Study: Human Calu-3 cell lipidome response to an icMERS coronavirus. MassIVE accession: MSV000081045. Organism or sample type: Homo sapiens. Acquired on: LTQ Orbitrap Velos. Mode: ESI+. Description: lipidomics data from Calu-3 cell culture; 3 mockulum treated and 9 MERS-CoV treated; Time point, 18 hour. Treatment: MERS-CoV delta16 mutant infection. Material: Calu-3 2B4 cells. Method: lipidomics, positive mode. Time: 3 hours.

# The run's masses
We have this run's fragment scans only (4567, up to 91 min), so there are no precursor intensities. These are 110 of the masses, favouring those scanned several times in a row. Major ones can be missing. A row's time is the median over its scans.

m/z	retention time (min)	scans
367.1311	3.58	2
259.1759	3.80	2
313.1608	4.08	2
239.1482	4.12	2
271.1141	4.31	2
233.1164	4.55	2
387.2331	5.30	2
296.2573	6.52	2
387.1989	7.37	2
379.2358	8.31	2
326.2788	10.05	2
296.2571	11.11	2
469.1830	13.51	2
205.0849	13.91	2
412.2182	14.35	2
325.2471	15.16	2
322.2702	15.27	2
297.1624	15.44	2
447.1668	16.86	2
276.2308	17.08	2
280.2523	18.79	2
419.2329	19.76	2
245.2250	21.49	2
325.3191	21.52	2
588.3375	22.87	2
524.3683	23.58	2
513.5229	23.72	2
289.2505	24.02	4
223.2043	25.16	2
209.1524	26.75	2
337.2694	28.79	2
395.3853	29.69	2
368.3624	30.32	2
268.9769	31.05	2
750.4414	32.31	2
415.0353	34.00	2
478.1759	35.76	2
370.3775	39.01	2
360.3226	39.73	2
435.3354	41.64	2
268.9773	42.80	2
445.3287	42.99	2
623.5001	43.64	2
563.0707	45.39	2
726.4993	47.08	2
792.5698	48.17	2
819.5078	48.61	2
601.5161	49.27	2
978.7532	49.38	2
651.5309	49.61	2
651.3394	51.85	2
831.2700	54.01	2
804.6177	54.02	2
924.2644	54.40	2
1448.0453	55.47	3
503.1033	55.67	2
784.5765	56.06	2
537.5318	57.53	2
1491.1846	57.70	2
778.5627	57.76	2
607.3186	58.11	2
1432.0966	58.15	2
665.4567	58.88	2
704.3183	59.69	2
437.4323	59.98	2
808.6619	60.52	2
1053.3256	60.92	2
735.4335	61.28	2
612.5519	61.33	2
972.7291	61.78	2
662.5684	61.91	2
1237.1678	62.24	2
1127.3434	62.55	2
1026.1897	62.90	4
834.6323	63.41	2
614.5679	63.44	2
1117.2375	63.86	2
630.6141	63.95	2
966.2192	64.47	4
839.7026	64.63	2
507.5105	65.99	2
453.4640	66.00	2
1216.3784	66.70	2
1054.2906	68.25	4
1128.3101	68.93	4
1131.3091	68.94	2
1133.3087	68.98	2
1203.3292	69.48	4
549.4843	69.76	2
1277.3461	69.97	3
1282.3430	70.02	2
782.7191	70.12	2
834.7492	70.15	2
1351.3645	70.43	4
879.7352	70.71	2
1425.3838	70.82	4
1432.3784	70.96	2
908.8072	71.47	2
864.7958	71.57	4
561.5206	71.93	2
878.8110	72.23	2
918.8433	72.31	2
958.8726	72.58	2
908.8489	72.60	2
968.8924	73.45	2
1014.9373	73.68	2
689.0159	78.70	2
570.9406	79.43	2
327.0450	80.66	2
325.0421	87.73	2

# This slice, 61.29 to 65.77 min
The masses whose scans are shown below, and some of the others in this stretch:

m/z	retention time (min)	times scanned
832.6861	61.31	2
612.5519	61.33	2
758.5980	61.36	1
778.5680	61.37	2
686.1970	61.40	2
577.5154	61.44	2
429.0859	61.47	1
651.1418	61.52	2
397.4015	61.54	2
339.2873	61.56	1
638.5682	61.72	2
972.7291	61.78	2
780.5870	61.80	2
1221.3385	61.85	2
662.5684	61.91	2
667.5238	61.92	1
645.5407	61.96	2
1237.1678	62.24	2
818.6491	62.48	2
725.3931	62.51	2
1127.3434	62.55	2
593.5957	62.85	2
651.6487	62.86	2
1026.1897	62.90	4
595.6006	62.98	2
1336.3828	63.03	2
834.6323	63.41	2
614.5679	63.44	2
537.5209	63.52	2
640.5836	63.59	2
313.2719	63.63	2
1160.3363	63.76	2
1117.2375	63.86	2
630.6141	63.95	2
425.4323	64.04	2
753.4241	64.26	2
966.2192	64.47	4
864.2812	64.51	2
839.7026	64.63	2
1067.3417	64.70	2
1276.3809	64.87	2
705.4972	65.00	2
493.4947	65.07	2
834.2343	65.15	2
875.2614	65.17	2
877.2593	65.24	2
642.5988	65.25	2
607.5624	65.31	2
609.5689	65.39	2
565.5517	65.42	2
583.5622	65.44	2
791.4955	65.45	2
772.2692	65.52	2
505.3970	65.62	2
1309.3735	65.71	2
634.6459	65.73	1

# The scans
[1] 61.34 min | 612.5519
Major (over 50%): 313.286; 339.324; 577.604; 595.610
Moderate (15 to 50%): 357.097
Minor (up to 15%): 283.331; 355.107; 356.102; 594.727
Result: Tentative composition C37H74NO5+. Much of the strong signal is not assigned to this ion.

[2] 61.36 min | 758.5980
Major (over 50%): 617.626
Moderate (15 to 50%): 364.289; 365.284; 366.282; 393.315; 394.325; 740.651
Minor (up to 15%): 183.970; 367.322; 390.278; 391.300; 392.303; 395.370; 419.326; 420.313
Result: Tentative composition C43H85NO7P+. This scan alone may not settle the call.

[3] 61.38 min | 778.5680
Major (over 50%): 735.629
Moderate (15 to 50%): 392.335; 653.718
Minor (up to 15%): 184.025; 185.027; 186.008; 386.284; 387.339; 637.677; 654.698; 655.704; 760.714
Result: Tentative composition C43H82NNaO7P+. This scan alone may not settle the call. Much of the strong signal is not assigned to this ion.

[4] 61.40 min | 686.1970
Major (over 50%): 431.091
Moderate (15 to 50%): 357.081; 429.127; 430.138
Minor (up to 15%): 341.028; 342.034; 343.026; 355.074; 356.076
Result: Reads as siloxane background ion. This scan alone may not settle the call. (p = 0.93)

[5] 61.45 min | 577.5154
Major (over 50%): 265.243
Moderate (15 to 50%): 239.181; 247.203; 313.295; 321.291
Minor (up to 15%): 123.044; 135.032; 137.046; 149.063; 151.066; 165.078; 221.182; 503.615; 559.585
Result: Tentative composition C37H69O4+. This scan alone may not settle the call.

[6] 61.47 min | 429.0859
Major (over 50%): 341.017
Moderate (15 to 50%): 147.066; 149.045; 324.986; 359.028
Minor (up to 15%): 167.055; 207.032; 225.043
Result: Reads as siloxane background ion. (p = 0.95)

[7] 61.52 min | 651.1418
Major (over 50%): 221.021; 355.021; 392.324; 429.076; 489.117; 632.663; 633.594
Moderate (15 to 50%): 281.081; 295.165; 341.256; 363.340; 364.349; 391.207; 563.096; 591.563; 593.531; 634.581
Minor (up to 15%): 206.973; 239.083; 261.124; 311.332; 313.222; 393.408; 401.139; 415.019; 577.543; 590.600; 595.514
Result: Reads as siloxane background ion. This scan alone may not settle the call. (p = 0.93)

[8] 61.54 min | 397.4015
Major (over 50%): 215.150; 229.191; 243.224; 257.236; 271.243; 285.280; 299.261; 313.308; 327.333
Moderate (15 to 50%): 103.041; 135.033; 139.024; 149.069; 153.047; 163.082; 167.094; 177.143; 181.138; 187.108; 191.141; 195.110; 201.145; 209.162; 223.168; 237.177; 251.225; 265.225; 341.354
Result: Tentative composition C26H53O2+. Much of the strong signal is not assigned to this ion.

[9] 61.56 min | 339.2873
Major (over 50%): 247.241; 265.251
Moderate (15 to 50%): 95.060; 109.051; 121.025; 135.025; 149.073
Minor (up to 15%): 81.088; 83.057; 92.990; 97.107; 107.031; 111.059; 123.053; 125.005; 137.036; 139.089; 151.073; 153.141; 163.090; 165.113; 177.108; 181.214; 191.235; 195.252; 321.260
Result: C21H39O3+; most likely C21H38O3 as [M+H]+. No structure assigned. (p = 0.86).
Peaks: m/z 247.241 C18H31+; m/z 265.251 C18H33O+
Chance of each structure for C21H38O3 [M+H]+: Glycidyl oleate, CCCCCCCCC=CCCCCCCCC(=O)OCC1CO1 (25%); none of these (75%)

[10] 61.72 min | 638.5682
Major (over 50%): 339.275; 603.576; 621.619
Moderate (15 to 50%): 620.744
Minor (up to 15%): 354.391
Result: The ion is C39H76NO5+. This scan alone may not settle the call. Much of the strong signal is not assigned to this ion.

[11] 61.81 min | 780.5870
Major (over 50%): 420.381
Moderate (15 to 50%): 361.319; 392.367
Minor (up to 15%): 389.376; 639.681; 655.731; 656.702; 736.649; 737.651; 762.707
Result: The ion is C45H83NO7P+. (p = 0.98). Class: Glycerophospholipids. This scan alone may not settle the call.
Peaks: m/z 389.376 C27H49O+; m/z 420.381 C27H50NO2+

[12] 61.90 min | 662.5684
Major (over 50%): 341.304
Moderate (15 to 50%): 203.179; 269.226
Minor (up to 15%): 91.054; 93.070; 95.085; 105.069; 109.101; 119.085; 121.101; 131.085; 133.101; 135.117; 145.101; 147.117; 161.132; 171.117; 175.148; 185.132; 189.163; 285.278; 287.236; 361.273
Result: Lipid DG 18:0_20:4 (C41H72O5, [M+NH4]+), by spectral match. (diacylglycerol).
Peaks: m/z 91.054 C7H7+; m/z 93.070 C7H9+; m/z 95.085 C7H11+; m/z 105.069 C8H9+; m/z 109.101 C8H13+; m/z 119.085 C9H11+; m/z 121.101 C9H13+; m/z 131.085 C10H11+; m/z 133.101 C10H13+; m/z 135.117 C10H15+; m/z 145.101 C11H13+; m/z 147.117 C11H15+; m/z 161.132 C12H17+; m/z 171.117 C13H15+; m/z 175.148 C13H19+; m/z 185.132 C14H17+; m/z 189.163 C14H21+; m/z 203.179 C15H23+; m/z 269.226 C20H29+; m/z 285.278 C18H37O2+; m/z 287.236 C20H31O+; m/z 341.304 C21H41O3+; m/z 361.273 C23H37O3+

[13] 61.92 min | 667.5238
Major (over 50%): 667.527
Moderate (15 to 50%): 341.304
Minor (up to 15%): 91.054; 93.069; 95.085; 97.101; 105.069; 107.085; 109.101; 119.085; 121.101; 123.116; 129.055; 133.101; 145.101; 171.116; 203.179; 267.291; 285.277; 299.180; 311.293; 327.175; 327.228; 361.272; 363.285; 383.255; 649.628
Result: Comes out with scan 12, and the two masses fit one molecule, C41H72O5, as [M+NH4]+ there and [M+Na]+ here. The ion is then C41H72NaO5+.
Peaks: m/z 91.054 C7H7+; m/z 93.069 C7H9+; m/z 95.085 C7H11+; m/z 97.101 C7H13+; m/z 105.069 C8H9+; m/z 107.085 C8H11+; m/z 109.101 C8H13+; m/z 119.085 C9H11+; m/z 121.101 C9H13+; m/z 123.116 C9H15+; m/z 129.055 C6H9O3+; m/z 133.101 C10H13+; m/z 145.101 C11H13+; m/z 171.116 C13H15+; m/z 203.179 C15H23+; m/z 285.277 C18H37O2+; m/z 311.293 C20H39O2+; m/z 327.228 C20H32NaO2+; m/z 341.304 C21H41O3+; m/z 363.285 C21H40NaO3+; m/z 383.255 C23H36NaO3+; m/z 667.527 precursor

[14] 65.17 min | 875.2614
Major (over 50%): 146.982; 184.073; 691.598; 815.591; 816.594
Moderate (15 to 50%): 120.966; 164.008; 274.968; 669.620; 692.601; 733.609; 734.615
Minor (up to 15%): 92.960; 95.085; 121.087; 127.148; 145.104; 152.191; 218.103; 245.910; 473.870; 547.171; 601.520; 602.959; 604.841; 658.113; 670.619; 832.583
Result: Small ions: 127.148 C9H19+, 95.085 C7H11+. Formula: undetermined. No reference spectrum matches.

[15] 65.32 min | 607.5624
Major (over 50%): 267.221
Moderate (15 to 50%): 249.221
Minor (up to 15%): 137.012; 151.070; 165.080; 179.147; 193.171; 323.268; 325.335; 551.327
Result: The ion is C39H75O4+. This scan alone may not settle the call.

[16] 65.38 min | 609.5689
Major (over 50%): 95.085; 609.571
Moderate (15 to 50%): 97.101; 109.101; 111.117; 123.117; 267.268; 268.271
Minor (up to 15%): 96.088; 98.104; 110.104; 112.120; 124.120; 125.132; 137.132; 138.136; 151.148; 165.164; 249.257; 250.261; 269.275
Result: Small ions: 151.148 C11H19+, 137.132 C10H17+, 125.132 C9H17+, 123.117 C9H15+, 111.117 C8H15+, 109.101 C8H13+, 97.101 C7H13+, 95.085 C7H11+. Candidate ion formulas, none certain: C41H73N2O+, score 0.15. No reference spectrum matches.

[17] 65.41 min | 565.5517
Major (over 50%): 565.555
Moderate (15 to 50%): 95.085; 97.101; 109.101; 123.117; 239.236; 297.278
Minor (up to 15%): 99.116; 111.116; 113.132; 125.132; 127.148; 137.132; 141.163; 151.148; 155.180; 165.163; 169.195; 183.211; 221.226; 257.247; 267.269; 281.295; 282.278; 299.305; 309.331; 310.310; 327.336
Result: Candidate ion formulas, none certain: C37H73O3+, score 0.78. The first would be C37H72O3 as [M+H]+. Under C37H73O3+: fragment formulas: 297.278 C19H37O2+, 267.269 C18H35O+, 257.247 C16H33O2+, 239.236 C16H31O+, 221.226 C16H29+, 183.211 C13H27+, 169.195 C12H25+, 165.163 C12H21+, 155.180 C11H23+, 151.148 C11H19+, 141.163 C10H21+, 137.132 C10H17+, 127.148 C9H19+, 125.132 C9H17+, 123.117 C9H15+, 113.132 C8H17+, 111.116 C8H15+, 109.101 C8H13+, 99.116 C7H15+, 97.101 C7H13+, 95.085 C7H11+. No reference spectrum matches.

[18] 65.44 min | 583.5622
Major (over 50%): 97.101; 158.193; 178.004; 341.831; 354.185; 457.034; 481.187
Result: The ion is C37H75O4+. This scan alone may not settle the call.

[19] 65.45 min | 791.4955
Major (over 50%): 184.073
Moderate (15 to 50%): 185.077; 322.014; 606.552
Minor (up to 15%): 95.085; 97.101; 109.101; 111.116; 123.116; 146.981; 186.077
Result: Small ions: 123.116 C9H15+, 111.116 C8H15+, 109.101 C8H13+, 97.101 C7H13+, 95.085 C7H11+. Formula: undetermined. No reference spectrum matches.

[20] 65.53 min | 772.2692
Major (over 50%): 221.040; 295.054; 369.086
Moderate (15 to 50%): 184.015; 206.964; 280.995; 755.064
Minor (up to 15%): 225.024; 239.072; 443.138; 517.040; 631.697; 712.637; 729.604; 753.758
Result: Reads as siloxane background ion. This scan alone may not settle the call. (p = 0.93)

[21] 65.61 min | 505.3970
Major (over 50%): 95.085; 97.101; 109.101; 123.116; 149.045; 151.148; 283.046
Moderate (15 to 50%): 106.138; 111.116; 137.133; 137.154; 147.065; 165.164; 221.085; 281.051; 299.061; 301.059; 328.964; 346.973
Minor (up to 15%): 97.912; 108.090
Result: Small ions: 165.164 C12H21+, 151.148 C11H19+, 147.065 C6H11O4+, 137.133 C10H17+, 123.116 C9H15+, 111.116 C8H15+, 109.101 C8H13+, 97.101 C7H13+, 95.085 C7H11+. Formula: undetermined. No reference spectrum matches.

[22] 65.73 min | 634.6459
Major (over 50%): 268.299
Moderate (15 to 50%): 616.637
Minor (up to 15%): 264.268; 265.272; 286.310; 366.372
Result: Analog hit: Cer 42:2;O2 | [M+H-H2O]+ | delta +4.0313 | +H4. That gives C42H84NO2+. Suggests four more hydrogens. Treat the relationship as a lead only.
Peaks: m/z 264.268 C18H34N+; m/z 268.299 C18H38N+; m/z 286.310 C18H40NO+; m/z 616.637 C42H82NO+

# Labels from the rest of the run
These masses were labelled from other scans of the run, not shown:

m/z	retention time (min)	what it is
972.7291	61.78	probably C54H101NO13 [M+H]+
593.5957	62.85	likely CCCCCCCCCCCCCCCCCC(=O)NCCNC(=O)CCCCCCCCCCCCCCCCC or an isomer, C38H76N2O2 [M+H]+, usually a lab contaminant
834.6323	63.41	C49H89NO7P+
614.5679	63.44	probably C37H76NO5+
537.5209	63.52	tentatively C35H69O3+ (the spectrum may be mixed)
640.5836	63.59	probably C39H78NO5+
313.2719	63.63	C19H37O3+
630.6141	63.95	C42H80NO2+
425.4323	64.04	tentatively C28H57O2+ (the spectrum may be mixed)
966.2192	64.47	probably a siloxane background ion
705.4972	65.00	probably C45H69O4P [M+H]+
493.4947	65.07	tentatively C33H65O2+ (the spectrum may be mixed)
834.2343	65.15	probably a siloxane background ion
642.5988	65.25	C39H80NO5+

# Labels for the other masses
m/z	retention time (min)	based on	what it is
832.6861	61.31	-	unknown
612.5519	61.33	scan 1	tentatively C37H74NO5+ (the spectrum may be mixed)
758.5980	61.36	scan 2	tentatively C43H85NO7P+
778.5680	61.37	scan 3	tentatively C43H82NNaO7P+ (the spectrum may be mixed)
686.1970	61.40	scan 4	probably a siloxane background ion
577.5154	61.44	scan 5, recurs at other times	tentatively C37H69O4+ (perhaps background, or a peak's tail)
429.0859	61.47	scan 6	probably a siloxane background ion
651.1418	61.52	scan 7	probably a siloxane background ion
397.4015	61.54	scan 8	tentatively C26H53O2+ (the spectrum may be mixed)
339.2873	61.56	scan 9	probably C21H38O3 [M+H]+
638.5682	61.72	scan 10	probably C39H76NO5+ (the spectrum may be mixed)
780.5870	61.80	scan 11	probably C45H83NO7P+
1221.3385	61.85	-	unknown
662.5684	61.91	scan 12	putatively DG 18:0_20:4, C41H72O5 [M+NH4]+
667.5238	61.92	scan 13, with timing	probably [M+Na]+ of the molecule that gives 662.5684 (putatively DG 18:0_20:4)
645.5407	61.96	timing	probably [M+H]+ of the molecule that gives 662.5684 (putatively DG 18:0_20:4)
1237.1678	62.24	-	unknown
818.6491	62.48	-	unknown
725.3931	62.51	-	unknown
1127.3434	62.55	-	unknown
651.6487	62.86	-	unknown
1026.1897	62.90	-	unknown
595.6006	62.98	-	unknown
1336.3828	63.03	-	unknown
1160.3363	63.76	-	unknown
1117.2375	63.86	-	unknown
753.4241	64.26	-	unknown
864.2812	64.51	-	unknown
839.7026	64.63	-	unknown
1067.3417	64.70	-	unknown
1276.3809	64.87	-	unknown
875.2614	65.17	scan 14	unknown
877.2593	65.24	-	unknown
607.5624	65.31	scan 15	probably C39H75O4+
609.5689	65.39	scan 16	unknown
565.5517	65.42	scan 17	unknown
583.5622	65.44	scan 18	probably C37H75O4+
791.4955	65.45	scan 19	unknown
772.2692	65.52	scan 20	probably a siloxane background ion
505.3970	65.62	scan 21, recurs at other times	unknown (perhaps background, or a peak's tail)
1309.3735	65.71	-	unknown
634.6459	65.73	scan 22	C42H84NO2+

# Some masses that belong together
- At 61.91 min, 3 masses probably come from one molecule, putatively DG 18:0_20:4 (C41H72O5): 662.5684 [M+NH4]+, 645.5407 [M+H]+ and 667.5238 [M+Na]+.